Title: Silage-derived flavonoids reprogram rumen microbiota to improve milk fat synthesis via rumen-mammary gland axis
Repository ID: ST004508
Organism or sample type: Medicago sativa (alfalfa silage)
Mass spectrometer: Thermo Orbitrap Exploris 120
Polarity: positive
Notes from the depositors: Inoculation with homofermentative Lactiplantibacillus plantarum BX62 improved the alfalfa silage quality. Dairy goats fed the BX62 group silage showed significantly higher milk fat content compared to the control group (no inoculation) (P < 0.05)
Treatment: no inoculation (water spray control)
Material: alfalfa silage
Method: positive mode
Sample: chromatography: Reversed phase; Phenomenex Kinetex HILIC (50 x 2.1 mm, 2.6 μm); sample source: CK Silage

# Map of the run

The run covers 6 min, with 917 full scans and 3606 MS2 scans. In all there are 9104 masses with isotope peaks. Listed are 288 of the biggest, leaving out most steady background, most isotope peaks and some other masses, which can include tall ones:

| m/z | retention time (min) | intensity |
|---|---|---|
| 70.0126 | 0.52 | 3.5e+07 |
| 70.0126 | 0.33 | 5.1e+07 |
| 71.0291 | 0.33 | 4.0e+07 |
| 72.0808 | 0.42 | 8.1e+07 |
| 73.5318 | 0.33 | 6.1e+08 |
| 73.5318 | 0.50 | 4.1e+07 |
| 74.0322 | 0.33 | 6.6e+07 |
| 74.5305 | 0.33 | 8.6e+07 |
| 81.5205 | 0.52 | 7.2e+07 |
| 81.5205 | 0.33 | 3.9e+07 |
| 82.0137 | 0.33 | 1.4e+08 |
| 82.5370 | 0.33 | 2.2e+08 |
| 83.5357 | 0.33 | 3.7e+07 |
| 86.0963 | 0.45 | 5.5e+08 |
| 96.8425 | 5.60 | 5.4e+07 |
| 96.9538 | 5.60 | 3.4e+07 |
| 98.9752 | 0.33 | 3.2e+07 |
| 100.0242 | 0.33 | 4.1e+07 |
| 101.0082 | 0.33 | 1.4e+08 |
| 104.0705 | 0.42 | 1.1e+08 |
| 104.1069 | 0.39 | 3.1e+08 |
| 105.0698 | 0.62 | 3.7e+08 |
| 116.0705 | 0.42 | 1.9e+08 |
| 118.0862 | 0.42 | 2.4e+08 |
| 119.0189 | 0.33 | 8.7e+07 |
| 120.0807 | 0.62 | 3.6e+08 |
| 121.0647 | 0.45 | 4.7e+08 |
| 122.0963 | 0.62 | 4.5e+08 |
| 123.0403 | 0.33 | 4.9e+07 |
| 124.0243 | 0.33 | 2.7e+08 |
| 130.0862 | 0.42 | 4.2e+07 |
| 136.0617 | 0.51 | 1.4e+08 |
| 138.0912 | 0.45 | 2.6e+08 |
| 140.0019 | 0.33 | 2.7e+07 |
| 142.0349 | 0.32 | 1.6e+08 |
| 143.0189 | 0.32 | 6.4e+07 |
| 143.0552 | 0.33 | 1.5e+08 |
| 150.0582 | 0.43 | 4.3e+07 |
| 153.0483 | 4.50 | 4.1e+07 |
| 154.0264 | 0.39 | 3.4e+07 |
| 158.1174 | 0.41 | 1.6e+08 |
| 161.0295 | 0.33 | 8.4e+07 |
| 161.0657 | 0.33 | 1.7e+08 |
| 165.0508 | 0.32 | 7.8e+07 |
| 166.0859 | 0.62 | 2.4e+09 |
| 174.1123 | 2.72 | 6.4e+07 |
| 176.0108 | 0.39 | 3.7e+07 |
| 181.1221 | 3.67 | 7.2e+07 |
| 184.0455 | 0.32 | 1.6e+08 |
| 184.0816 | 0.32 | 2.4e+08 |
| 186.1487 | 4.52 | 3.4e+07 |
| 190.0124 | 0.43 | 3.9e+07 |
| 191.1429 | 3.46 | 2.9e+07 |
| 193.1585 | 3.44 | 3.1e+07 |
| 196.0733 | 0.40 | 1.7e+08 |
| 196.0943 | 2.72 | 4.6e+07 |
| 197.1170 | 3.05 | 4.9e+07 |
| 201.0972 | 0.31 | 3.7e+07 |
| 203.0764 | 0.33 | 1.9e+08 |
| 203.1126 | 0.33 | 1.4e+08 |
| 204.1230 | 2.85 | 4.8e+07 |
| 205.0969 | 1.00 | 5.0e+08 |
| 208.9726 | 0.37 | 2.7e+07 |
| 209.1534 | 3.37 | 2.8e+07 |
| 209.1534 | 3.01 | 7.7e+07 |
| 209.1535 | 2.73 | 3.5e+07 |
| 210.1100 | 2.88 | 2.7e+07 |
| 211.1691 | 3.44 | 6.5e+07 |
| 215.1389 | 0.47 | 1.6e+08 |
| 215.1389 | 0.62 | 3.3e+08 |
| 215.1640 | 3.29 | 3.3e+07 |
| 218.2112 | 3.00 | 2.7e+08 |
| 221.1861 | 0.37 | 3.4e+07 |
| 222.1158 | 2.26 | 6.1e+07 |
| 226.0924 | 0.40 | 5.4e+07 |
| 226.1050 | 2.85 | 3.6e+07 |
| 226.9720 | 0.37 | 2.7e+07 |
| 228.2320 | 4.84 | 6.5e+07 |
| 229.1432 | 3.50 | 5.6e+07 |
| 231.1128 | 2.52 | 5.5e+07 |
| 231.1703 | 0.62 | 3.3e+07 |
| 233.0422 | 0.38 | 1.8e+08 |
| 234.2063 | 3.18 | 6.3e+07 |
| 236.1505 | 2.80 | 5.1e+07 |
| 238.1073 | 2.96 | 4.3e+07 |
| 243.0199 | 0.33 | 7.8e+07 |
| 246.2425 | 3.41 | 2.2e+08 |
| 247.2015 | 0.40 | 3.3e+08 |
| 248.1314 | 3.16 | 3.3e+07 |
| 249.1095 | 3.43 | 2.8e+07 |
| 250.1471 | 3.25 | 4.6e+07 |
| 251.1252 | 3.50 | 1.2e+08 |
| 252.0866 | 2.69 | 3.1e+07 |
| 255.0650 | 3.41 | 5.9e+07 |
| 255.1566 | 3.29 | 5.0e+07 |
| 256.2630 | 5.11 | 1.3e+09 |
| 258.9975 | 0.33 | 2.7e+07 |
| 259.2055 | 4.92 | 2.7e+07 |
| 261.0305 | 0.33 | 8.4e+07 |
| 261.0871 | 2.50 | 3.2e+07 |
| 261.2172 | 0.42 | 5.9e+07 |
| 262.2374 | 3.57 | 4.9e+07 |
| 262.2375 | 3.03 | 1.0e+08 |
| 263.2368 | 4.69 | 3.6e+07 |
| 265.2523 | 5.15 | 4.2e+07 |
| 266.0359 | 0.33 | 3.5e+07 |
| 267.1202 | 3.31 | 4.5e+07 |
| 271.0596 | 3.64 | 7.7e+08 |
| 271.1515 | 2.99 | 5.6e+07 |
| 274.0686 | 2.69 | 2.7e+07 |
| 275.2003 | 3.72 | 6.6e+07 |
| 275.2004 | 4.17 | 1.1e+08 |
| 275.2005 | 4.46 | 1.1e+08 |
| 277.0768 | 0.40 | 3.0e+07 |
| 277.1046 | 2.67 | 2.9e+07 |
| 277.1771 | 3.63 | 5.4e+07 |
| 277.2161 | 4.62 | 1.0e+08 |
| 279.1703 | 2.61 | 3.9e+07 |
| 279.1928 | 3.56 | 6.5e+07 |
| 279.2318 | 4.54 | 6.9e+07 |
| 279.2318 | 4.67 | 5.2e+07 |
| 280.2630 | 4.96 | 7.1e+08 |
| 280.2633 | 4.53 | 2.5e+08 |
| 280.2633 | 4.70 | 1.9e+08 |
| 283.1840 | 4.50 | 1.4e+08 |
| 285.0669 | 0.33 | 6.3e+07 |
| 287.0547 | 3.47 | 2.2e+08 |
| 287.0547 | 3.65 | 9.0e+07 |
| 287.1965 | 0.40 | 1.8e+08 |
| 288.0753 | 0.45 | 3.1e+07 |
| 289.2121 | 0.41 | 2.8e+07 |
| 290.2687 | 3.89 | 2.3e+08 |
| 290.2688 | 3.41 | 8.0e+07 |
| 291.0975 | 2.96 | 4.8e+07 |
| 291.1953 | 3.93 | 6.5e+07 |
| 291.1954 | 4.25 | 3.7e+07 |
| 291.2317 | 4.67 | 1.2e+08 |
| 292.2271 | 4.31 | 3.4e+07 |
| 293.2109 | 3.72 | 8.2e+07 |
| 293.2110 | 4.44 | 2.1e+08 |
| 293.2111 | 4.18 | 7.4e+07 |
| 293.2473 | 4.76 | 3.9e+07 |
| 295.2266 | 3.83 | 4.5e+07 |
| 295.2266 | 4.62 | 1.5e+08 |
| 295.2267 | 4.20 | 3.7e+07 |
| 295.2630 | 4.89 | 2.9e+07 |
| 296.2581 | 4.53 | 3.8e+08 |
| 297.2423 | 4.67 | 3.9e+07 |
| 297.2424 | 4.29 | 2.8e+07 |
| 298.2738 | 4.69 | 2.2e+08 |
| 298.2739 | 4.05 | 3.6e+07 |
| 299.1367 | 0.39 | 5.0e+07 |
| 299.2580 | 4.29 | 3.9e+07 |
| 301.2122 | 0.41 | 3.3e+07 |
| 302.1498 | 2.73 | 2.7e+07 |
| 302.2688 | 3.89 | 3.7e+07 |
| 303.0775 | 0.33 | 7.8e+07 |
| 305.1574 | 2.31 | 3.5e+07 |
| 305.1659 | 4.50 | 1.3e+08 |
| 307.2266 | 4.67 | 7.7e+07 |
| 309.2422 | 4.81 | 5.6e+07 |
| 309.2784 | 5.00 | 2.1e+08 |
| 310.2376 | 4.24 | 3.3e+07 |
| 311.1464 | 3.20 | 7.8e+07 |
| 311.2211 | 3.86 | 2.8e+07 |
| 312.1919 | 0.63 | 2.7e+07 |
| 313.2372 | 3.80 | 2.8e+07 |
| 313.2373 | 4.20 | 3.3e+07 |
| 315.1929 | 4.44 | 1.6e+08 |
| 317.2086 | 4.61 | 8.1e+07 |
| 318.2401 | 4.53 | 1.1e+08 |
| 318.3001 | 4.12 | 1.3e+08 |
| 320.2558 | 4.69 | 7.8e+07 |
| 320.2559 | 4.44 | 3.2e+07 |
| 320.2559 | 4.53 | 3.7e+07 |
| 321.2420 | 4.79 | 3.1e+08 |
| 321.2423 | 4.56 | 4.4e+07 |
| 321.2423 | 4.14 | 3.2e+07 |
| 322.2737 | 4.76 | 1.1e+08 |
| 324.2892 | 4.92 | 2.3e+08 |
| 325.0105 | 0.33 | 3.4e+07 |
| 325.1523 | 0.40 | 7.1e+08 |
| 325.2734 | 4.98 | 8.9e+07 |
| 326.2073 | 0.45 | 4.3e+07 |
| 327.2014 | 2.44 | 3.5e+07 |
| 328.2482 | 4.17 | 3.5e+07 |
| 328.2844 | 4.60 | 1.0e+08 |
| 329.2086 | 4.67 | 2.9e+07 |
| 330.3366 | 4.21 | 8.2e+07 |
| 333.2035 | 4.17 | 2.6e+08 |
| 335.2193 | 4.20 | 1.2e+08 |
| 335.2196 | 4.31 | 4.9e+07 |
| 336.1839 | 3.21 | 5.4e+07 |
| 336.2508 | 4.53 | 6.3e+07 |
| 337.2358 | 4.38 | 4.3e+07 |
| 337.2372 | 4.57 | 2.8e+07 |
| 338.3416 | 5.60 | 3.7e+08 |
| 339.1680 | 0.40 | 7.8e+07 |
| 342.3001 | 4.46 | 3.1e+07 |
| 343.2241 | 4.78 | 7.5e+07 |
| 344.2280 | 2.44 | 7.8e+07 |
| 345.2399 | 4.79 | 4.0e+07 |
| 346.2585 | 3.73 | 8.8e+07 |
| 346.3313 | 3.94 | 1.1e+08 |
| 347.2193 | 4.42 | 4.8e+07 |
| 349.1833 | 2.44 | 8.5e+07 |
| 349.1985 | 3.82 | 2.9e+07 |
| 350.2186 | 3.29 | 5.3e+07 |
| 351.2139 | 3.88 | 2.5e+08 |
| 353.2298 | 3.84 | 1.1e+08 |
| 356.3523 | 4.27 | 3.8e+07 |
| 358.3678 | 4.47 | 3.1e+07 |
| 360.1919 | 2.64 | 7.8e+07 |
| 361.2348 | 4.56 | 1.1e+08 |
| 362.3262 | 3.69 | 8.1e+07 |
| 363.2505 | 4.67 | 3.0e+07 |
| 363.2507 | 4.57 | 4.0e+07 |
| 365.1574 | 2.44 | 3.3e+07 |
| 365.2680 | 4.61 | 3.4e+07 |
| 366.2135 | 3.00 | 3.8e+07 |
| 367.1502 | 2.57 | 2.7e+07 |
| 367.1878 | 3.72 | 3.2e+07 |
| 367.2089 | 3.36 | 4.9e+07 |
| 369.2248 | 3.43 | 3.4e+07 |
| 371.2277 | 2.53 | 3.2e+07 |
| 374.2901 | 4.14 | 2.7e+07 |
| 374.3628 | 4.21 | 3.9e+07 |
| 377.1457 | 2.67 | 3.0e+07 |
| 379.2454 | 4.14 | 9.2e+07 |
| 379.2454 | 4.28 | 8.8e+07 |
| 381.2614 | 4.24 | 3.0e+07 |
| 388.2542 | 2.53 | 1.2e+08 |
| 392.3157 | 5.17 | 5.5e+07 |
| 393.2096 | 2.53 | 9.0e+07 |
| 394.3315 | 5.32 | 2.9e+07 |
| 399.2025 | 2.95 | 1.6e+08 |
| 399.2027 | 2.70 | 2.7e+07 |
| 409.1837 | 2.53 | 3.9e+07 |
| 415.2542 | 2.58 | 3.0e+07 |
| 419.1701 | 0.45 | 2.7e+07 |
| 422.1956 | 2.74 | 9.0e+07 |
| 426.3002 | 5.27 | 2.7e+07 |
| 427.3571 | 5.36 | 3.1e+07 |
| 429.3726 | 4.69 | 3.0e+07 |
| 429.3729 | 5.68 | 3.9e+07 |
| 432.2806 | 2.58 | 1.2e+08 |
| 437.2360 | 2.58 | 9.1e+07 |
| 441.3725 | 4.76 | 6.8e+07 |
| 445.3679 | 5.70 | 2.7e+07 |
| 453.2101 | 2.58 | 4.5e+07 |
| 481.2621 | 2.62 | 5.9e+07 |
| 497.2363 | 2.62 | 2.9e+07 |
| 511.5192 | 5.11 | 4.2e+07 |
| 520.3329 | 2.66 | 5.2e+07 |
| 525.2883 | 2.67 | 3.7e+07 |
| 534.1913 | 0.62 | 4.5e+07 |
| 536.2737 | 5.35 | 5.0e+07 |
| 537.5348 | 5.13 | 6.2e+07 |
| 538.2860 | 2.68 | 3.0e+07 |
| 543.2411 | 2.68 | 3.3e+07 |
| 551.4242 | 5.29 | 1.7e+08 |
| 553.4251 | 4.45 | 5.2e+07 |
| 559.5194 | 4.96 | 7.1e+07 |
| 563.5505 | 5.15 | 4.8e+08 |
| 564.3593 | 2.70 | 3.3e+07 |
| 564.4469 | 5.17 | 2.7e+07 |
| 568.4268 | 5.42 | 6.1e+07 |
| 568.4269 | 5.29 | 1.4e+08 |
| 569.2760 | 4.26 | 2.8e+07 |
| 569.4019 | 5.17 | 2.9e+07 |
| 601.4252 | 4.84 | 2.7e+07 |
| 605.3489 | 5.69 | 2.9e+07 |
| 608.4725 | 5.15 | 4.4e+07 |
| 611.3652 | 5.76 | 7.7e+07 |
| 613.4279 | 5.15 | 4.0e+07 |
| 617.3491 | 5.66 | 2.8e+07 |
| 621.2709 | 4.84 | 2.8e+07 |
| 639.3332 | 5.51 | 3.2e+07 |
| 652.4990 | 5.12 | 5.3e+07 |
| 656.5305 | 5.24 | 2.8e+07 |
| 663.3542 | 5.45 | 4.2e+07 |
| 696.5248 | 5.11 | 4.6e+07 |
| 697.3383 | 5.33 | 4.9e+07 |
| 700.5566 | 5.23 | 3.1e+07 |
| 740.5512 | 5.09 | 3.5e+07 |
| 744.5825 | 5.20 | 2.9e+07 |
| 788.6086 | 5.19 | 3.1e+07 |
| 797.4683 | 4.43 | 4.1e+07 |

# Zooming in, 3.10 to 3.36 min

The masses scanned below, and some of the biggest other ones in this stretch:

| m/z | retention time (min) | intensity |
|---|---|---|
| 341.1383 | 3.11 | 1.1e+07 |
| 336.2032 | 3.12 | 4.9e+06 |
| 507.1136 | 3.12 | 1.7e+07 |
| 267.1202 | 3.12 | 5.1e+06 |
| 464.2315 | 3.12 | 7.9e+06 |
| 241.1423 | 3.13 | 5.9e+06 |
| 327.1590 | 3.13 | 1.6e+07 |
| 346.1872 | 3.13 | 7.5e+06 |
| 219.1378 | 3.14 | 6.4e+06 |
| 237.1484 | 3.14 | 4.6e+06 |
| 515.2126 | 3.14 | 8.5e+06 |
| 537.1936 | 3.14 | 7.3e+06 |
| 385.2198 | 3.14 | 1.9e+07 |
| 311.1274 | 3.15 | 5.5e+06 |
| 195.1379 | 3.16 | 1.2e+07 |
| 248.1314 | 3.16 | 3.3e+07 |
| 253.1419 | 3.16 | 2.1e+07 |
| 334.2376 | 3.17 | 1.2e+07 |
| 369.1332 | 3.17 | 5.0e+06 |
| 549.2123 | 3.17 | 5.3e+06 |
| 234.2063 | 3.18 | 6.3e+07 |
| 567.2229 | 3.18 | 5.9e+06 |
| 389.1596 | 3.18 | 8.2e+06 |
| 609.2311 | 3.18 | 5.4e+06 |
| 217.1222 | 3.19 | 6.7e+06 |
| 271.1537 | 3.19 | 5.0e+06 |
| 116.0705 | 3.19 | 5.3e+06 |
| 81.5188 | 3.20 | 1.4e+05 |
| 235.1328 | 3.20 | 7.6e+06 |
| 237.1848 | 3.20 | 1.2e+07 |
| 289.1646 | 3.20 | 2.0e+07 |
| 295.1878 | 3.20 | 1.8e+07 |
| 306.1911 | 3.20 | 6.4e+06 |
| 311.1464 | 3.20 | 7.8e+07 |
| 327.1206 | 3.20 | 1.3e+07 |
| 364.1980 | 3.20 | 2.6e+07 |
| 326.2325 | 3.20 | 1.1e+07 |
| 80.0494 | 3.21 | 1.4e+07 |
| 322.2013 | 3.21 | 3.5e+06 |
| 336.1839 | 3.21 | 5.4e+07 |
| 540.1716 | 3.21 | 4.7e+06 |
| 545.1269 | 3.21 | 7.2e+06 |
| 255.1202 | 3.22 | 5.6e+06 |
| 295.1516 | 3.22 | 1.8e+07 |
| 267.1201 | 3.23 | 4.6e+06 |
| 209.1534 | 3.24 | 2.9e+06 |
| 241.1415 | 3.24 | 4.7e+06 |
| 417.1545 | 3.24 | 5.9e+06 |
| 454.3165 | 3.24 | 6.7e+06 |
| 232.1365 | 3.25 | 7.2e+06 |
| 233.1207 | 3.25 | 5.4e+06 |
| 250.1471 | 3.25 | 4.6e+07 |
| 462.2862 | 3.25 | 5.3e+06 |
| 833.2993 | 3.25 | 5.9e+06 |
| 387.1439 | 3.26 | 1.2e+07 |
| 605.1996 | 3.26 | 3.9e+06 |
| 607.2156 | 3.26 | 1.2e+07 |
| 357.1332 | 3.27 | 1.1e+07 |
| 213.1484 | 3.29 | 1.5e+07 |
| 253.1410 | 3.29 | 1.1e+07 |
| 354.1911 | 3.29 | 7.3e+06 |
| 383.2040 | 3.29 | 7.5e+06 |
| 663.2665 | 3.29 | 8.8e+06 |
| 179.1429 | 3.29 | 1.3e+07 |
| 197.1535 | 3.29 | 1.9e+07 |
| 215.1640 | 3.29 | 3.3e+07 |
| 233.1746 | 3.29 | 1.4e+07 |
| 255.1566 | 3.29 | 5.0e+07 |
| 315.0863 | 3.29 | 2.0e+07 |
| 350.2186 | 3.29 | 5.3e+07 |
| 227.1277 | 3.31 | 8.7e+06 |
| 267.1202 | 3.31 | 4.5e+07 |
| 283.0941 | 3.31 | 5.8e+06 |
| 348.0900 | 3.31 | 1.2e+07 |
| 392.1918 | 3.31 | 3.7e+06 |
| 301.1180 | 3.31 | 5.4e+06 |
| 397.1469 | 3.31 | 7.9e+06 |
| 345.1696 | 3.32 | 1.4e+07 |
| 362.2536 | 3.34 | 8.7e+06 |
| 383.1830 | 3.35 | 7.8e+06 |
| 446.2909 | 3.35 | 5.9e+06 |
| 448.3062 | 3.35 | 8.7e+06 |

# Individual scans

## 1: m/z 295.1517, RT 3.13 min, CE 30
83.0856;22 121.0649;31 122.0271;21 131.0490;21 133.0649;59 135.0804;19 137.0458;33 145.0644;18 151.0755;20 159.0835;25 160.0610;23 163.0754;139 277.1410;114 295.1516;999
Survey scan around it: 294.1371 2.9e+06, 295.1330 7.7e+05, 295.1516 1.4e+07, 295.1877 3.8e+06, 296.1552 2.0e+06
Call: Mass differences fit H2O to 277.1410. Ion formula probably C14H24NaO5+. Another ion of the same compound would help confirm this.

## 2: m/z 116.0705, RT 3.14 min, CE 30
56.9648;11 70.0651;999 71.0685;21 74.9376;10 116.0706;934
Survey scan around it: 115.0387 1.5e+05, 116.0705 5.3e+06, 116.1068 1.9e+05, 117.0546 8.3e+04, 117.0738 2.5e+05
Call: Mass differences fit CH2O2 to 70.0651. Tentatively Proline, O=C(O)C1CCCN1 (C5H9NO2, [M+H]+). Likely class: Carboxylic acids and derivatives.
Possible structures for C5H9NO2 [M+H]+ (probability):
- Proline, O=C(O)C1CCCN1: 0.54
- other: 0.46

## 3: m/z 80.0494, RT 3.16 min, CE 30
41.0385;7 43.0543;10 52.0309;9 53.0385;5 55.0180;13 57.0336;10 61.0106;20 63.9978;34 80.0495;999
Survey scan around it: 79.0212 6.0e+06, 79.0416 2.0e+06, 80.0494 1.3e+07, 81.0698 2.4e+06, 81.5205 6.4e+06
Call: Mass differences fit HCN to 53.0385. Ion formula probably C5H6N+.

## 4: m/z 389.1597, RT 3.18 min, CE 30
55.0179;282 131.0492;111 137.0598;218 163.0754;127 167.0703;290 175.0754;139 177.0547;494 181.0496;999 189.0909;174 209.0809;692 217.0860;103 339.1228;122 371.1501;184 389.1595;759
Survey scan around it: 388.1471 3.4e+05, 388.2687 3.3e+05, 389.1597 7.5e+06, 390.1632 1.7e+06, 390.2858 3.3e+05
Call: The ion is C21H25O7+.

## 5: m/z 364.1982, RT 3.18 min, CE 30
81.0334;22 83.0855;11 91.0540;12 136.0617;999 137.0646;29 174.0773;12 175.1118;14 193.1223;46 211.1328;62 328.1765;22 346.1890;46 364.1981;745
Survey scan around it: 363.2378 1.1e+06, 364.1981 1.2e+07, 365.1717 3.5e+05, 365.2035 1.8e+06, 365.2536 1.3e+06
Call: Ion formula probably C17H26N5O4+.

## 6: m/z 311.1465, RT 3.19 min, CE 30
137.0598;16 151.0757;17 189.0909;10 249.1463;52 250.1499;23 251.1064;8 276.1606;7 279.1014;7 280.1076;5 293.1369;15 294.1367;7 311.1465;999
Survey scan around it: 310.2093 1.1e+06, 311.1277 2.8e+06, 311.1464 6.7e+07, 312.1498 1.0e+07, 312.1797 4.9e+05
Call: Mass differences fit H2O to 293.1369. Ion C14H24NaO6+, likely [M+Na]+ of C14H24O6; structure open.

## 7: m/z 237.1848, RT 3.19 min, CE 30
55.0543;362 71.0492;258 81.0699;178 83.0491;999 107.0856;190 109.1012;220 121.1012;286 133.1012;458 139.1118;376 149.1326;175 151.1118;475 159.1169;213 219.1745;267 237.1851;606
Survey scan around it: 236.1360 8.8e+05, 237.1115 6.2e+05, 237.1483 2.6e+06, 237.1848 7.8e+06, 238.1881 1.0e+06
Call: The ion is C15H25O2+.

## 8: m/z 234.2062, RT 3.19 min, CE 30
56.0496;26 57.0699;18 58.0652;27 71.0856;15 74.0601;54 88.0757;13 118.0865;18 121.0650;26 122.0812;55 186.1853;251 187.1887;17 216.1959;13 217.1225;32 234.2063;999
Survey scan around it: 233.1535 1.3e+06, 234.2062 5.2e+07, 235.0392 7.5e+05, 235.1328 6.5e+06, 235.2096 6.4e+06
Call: Tentatively N,N-bis(2-hydroxyethyl)octan-1-amine oxide, CCCCCCCC[N+]([O-])(CCO)CCO (C12H27NO3, [M+H]+).
Possible structures for C12H27NO3 [M+H]+ (probability):
- N,N-bis(2-hydroxyethyl)octan-1-amine oxide, CCCCCCCC[N+]([O-])(CCO)CCO: 0.51
- CCCCC(CC)C[N+]([O-])(CCO)CCO (in silico): 0.03
- other: 0.46

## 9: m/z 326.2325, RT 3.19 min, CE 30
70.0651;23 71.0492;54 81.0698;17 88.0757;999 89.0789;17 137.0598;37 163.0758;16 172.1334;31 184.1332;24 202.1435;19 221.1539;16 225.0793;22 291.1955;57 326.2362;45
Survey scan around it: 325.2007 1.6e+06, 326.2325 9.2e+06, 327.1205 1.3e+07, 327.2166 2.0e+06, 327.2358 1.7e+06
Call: The ion is C18H32NO4+.

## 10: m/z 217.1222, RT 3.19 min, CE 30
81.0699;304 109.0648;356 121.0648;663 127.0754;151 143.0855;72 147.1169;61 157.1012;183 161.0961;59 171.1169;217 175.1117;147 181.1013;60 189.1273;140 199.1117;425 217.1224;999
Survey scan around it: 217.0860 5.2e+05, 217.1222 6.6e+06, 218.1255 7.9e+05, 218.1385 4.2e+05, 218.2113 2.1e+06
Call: The ion is C14H17O2+.

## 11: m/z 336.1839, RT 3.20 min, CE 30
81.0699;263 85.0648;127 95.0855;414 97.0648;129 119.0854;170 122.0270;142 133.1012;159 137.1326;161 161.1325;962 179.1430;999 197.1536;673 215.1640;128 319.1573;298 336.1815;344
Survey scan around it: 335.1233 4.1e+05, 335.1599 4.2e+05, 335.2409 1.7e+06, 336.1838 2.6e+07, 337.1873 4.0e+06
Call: Ion C15H30NO5S+, likely [M+H]+ of C15H29NO5S; structure open.

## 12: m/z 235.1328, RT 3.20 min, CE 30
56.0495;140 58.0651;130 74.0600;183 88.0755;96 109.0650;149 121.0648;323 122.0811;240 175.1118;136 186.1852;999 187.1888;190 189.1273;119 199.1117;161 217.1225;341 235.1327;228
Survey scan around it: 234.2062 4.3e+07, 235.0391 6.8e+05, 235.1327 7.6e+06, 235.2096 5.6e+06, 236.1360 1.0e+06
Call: Mass differences fit H2O to 217.1225. The ion is C14H19O3+. The spectrum may be mixed.

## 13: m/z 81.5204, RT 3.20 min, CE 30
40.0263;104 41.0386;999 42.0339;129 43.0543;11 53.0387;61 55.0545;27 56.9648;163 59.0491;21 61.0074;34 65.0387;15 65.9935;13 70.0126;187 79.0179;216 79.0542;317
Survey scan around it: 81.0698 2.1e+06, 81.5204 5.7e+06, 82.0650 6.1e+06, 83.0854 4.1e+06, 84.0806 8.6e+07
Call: Unassigned. The spectrum may be mixed.

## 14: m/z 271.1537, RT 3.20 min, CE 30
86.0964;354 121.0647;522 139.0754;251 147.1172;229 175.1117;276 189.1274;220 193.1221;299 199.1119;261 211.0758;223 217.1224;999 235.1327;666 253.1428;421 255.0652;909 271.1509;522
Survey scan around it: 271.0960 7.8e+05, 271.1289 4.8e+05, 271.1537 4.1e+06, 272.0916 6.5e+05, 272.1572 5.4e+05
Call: Mass differences fit H2O to 253.1428, 2 H2O to 235.1327, 3 H2O to 217.1224. By mass alone: 147.1172 C11H15+, 121.0647 C8H9O+, 86.0964 C5H12N+. Possible markers: 86.0964 (leucine or isoleucine immonium).

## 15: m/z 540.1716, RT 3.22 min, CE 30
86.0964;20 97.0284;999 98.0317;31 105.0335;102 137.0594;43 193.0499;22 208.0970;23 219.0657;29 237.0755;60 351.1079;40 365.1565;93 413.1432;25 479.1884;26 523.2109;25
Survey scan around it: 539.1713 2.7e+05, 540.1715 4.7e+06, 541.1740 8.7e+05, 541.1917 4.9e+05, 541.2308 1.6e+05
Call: Ion C24H30NO13+, likely [M+NH4]+ of C24H26O13; structure open.
Possible structures for C24H26O13 [M+NH4]+ (probability):
- O=C(OCC1(O)COC(OC2C(Oc3ccc(O)c(C(=O)O)c3)OCC(O)C2O)C1O)c1ccccc1 (in silico): 0.23
- other: 0.77

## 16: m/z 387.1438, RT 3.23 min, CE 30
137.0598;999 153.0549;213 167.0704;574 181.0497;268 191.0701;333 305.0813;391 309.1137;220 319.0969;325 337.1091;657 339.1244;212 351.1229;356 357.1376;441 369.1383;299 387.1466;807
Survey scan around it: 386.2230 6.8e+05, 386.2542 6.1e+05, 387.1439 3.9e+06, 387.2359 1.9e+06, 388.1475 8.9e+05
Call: Mass differences fit 2 H2O to 351.1229. By mass alone: 153.0549 C8H9O3+, 137.0598 C8H9O2+.

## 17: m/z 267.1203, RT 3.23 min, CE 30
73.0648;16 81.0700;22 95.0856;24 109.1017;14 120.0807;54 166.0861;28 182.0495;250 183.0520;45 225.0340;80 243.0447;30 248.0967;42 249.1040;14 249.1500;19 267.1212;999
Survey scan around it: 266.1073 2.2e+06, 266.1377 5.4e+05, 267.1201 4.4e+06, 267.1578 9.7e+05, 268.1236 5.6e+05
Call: By mass alone: 120.0807 C8H10N+, 109.1017 C8H13+, 95.0856 C7H11+, 81.0700 C6H9+, 73.0648 C4H9O+. Possible markers: 120.0807 (phenylalanine immonium).

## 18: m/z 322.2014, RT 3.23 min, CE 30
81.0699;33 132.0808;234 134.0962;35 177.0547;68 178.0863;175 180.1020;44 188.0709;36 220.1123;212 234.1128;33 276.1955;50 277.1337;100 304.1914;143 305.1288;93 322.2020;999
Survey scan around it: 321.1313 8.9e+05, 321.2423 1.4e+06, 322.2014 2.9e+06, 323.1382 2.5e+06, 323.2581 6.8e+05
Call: The ion is C18H28NO4+.

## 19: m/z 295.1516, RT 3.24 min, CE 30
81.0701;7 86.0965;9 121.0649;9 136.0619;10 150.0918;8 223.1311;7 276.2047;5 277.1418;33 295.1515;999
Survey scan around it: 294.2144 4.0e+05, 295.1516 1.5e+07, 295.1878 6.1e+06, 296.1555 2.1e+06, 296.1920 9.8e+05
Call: Mass differences fit H2O to 277.1418. By mass alone: 150.0918 C9H12NO+, 136.0619 C5H6N5+, 86.0965 C5H12N+, 81.0701 C6H9+. Possible markers: 136.0619 (protonated adenine), 86.0965 (leucine or isoleucine immonium). Tentative formulas, best first: C12H19N6O3+, score 0.77. If right, neutral C12H18N6O3, [M+H]+.

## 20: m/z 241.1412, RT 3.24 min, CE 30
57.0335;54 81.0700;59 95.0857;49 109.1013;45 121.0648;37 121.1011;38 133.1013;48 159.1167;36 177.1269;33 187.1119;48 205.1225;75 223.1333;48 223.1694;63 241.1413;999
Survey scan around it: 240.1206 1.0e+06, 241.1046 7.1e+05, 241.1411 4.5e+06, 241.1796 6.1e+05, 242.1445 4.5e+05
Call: By mass alone: 57.0335 C3H5O+.

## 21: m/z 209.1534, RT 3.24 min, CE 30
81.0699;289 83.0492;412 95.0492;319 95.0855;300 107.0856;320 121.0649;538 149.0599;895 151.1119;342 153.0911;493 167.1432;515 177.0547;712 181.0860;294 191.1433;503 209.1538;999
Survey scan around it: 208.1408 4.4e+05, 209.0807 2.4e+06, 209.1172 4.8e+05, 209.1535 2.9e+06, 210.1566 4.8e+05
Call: Mass differences fit H2O to 191.1433, C2H2O to 167.1432, C4H8 to 153.0911. The ion is C13H21O2+. Possibly formed in the source.

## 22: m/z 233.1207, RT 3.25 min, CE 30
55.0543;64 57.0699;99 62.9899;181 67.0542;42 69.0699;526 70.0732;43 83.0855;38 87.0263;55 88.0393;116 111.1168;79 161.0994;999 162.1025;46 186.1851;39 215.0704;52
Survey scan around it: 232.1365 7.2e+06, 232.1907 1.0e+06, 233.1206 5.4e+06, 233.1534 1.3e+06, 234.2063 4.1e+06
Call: Ion formula probably C11H21O3S+.

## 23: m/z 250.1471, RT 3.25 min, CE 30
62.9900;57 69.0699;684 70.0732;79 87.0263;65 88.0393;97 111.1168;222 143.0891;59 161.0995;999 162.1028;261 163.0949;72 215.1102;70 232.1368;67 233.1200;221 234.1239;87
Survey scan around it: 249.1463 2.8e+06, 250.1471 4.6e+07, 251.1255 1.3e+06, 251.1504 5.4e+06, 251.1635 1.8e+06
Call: The ion is C11H24NO3S+. Likely class: Carboxylic acids and derivatives.

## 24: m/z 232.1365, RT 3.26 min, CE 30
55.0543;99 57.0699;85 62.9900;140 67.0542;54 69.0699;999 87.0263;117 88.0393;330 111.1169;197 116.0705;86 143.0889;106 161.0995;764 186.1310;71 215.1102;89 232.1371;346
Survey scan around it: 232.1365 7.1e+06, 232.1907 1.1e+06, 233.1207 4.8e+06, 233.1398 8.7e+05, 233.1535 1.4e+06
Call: Appears at about the same time as scan 23, and together they fit one molecule, C11H23NO3S, as [M+H]+ there and [M+H-H2O]+ here. The ion is then C11H22NO2S+.
Possible structures (probability):
- CCCCCCC(O)CSCC(N)C(=O)O as [M+H-H2O]+ (in silico): 0.07
- 2-heptyl-1,3-thiazolidine-4-carboxylic acid, CCCCCCCC1NC(C(=O)O)CS1 as [M+H]+: 0.06
- other: 0.87

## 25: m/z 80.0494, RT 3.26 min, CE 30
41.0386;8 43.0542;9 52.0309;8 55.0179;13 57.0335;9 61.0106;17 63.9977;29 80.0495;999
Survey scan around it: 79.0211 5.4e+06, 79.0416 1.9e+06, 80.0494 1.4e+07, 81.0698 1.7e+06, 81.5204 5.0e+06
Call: Ion formula probably C5H6N+.

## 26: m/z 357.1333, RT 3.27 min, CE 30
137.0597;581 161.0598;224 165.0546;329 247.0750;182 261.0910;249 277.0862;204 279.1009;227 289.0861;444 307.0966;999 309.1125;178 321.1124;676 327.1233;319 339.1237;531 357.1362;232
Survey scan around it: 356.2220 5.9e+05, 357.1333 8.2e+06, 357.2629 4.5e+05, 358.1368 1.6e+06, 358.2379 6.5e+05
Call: The ion is C20H21O6+.

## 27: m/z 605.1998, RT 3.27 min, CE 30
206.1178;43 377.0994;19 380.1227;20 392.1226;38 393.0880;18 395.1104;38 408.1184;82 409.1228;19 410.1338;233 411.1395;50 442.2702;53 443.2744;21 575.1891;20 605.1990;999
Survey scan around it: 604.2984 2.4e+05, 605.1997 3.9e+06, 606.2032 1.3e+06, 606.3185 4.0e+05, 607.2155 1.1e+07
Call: Ion C31H34NaO11+, likely [M+Na]+ of C31H34O11; structure open.
Possible structures for C31H34O11 [M+Na]+ (probability):
- buddlenol A, COc1cc(C(O)C(CO)Oc2c(OC)cc(C3Oc4c(OC)cc(C=CC=O)cc4C3CO)cc2OC)ccc1O: 0.39
- other: 0.61

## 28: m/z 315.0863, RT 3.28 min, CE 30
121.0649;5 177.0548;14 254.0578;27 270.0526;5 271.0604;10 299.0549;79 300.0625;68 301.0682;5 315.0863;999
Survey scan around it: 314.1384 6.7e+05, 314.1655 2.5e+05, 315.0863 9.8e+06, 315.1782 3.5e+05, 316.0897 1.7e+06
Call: [M+H]+, C17H14O6, COc1cc(O)c2c(=O)cc(-c3ccc(O)c(OC)c3)oc2c1, Velutin [level 2] The spectrum does not separate it from 3,7-Dihydroxy-3',4'-dimethoxyflavone (COc1ccc(-c2oc3cc(O)ccc3c(=O)c2O)cc1OC).

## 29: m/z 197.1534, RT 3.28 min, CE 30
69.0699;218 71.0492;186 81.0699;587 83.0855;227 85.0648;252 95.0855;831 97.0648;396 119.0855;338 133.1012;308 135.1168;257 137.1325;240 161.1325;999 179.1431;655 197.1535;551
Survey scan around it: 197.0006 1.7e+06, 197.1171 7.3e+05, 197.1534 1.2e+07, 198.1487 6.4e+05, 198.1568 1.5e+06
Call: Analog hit: 12-Hydroxy lauric acid | O=C(O)CCCCCCCCCCCO | [M+H-H2O]+ | delta -2.0157 | -H2. Ion formula C12H21O2+. The scaffold is a hypothesis.

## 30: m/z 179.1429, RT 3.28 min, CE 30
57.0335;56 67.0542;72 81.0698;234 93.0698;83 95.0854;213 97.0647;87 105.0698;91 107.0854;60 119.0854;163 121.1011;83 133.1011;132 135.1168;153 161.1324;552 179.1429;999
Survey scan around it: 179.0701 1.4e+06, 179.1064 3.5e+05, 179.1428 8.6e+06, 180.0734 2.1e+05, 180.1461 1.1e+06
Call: Comes out with scan 29, which has this ion among its fragments, so it may be a piece broken off in the ion source. Going by this scan only: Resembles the [M+H-2H2O]+ spectrum of 10-Hydroxydecanoic acid (O=C(O)CCCCCCCCCO, m/z 153.1274); the precursor differs by +C2H2. That gives C12H19O+. Most simply C2H2 more (two carbons and a double bond), position undetermined. Treat the relationship as a lead only.

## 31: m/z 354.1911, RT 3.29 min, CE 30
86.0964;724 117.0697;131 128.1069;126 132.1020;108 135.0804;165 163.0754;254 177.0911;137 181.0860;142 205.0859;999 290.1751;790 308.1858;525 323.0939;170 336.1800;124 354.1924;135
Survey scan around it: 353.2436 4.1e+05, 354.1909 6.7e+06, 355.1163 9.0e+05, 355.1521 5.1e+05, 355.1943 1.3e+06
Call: Ion C18H28NO6+, likely [M+H]+ of C18H27NO6; structure open.
Possible structures for C18H27NO6 [M+H]+ (probability):
- CCC(C)C(NC(=O)CC1CCC(=O)C1CC=CCC(=O)O)C(=O)O: 0.47
- other: 0.53

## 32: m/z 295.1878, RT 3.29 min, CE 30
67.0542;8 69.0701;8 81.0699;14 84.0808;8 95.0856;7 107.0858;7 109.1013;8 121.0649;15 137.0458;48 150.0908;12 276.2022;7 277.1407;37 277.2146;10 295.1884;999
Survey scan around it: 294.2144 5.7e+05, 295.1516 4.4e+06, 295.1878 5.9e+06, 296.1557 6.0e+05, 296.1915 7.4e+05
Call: By mass alone: 137.0458 C5H5N4O+, 109.1013 C8H13+, 81.0699 C6H9+, 69.0701 C5H9+, 67.0542 C5H7+.

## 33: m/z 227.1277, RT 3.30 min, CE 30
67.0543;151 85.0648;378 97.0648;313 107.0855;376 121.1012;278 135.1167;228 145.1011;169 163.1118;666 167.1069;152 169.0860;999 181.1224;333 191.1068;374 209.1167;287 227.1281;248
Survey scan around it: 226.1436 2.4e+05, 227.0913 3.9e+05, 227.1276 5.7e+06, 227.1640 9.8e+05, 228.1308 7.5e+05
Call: The ion is C12H19O4+.

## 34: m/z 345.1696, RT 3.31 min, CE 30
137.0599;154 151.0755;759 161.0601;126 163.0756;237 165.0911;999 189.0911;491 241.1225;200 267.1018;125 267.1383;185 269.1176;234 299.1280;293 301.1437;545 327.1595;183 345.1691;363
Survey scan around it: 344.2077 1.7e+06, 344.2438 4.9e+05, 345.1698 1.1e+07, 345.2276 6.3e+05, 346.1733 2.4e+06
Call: The ion is C20H25O5+.

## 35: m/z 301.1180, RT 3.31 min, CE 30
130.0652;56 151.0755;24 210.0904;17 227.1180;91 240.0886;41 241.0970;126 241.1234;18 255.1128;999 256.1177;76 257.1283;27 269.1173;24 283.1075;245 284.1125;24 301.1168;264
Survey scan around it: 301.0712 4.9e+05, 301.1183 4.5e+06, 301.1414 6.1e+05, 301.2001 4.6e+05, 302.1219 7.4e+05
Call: Ion C16H17N2O4+, likely [M+H]+ of C16H16N2O4; structure open.
Possible structures for C16H16N2O4 [M+H]+ (probability):
- C=CC1=C(C)C(=CC2=C(C)C(=CCC(=O)O)C(=O)N2)NC1=O (in silico): 0.05
- C=CC1=C(C)C(=O)NC1=CC1=C(C)C(=CCC(=O)O)C(=O)N1 (in silico): 0.05
- other: 0.90

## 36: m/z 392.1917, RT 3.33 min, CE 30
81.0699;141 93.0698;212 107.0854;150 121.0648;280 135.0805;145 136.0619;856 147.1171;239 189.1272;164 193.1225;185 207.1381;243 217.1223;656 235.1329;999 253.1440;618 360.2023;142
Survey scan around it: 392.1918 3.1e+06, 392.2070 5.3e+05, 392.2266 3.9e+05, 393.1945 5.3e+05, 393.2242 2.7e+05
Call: Ion C17H30NO9+, likely [M+NH4]+ of C17H26O9; structure open. Another ion of the same compound would help confirm this.

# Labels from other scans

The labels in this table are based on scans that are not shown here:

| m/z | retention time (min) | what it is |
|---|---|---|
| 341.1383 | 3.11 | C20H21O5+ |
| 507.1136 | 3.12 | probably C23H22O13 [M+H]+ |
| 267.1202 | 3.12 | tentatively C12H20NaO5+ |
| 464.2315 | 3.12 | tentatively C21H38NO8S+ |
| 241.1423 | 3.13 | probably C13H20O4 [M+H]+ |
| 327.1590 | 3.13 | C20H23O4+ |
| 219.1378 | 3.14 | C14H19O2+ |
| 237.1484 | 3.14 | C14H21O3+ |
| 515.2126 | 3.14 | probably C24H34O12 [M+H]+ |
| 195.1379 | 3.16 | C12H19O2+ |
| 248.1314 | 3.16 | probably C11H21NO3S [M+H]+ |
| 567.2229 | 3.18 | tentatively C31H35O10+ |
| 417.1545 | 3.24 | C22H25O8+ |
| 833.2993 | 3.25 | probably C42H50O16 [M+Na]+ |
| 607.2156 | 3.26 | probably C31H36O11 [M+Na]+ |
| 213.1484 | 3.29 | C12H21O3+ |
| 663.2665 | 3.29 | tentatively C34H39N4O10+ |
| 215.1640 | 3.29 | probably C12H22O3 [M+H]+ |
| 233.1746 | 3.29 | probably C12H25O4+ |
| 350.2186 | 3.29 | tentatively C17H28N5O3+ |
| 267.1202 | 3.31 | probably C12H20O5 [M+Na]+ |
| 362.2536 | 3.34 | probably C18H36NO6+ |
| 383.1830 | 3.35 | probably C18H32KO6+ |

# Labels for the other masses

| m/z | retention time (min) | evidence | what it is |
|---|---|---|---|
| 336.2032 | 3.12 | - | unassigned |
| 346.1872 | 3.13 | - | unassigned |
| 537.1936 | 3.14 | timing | probably [M+Na]+ of the molecule that gives 515.2126 (C24H34O12) |
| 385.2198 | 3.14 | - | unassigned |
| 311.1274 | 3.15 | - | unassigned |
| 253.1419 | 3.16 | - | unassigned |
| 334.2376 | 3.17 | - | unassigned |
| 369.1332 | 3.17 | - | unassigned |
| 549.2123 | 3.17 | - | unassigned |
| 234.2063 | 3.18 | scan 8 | tentatively N,N-bis(2-hydroxyethyl)octan-1-amine oxide, C12H27NO3 [M+H]+, usually a lab contaminant |
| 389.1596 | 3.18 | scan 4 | C21H25O7+ |
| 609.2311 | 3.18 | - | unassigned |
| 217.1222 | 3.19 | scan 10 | C14H17O2+ |
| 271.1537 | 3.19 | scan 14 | unassigned |
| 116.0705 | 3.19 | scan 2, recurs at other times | tentatively Proline, C5H9NO2 [M+H]+ (perhaps background, or a peak's tail) |
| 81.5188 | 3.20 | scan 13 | unassigned |
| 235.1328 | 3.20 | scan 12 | probably C14H19O3+ (the spectrum may be mixed) |
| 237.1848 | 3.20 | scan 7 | C15H25O2+ |
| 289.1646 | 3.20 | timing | probably [M+H]+ of the molecule that gives 311.1464 (C14H24O6) |
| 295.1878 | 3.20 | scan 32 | unassigned |
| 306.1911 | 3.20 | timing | probably [M+NH4]+ of the molecule that gives 311.1464 (C14H24O6) |
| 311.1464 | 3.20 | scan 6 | probably C14H24O6 [M+Na]+ |
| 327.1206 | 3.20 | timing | probably [M+K]+ of the molecule that gives 311.1464 (C14H24O6) |
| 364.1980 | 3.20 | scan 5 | tentatively C17H26N5O4+ |
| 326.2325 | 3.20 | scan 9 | C18H32NO4+ |
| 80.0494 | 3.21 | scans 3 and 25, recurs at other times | tentatively C5H6N+ (perhaps background, or a peak's tail) |
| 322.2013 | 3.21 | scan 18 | C18H28NO4+ |
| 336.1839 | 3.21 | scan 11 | probably C15H29NO5S [M+H]+ |
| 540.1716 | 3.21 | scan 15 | probably C24H26O13 [M+NH4]+ |
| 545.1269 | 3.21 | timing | probably [M+Na]+ of the molecule that gives 540.1716 (C24H26O13) |
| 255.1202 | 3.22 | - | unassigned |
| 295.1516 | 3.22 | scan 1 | tentatively C14H24NaO5+ |
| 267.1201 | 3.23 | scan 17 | unassigned |
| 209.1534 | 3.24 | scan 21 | C13H21O2+ |
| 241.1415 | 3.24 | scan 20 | unassigned |
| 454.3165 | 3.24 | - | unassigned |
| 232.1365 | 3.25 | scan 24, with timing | probably [M+H-H2O]+ of the molecule that gives 250.1471 (C11H23NO3S) |
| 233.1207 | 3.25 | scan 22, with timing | probably [M+H-NH3]+ of the molecule that gives 250.1471 (C11H23NO3S) |
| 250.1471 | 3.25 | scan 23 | C11H24NO3S+, which with 232.1365 and 233.1207 fits [M+H]+ of C11H23NO3S |
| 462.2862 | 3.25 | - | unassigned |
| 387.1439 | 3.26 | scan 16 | unassigned |
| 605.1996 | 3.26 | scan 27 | probably C31H34O11 [M+Na]+ |
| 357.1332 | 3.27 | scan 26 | C20H21O6+ |
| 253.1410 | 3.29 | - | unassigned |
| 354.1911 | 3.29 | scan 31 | probably C18H27NO6 [M+H]+ |
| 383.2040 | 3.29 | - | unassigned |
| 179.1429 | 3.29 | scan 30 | C12H19O+ |
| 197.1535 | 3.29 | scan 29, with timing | probably [M+H-2H2O]+ of the molecule that gives 233.1746 (C12H24O4) |
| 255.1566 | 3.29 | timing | probably [M+Na]+ of the molecule that gives 233.1746 (C12H24O4) |
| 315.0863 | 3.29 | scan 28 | putatively Velutin or an isomer, C17H14O6 [M+H]+ |
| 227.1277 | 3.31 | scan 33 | C12H19O4+ |
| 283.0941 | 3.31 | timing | probably [M+K]+ of the molecule that gives 267.1202 (C12H20O5) |
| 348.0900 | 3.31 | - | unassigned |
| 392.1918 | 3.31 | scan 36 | probably C17H26O9 [M+NH4]+ |
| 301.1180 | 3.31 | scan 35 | probably C16H16N2O4 [M+H]+ |
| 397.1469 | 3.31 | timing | probably [M+Na]+ of the molecule that gives 392.1918 (C17H26O9) |
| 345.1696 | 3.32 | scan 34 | C20H25O5+ |
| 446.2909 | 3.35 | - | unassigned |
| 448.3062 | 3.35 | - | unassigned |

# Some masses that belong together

- At 3.14 min, 2 masses probably come from one molecule, C24H34O12: 515.2126 [M+H]+ and 537.1936 [M+Na]+.
- At 3.20 min, 4 masses probably come from one molecule, C14H24O6: 311.1464 [M+Na]+, 289.1646 [M+H]+, 306.1911 [M+NH4]+ and 327.1206 [M+K]+.
- At 3.21 min, 2 masses probably come from one molecule, C24H26O13: 540.1716 [M+NH4]+ and 545.1269 [M+Na]+.
- At 3.25 min, 3 masses probably come from one molecule, C11H23NO3S: 250.1471 [M+H]+, 232.1365 [M+H-H2O]+ and 233.1207 [M+H-NH3]+.
- At 3.29 min, 3 masses probably come from one molecule, C12H24O4: 233.1746 [M+H]+, 255.1566 [M+Na]+ and 197.1535 [M+H-2H2O]+.
- At 3.31 min, 2 masses probably come from one molecule, C17H26O9: 392.1918 [M+NH4]+ and 397.1469 [M+Na]+.
- At 3.31 min, 2 masses probably come from one molecule, C12H20O5: 267.1202 [M+Na]+ and 283.0941 [M+K]+.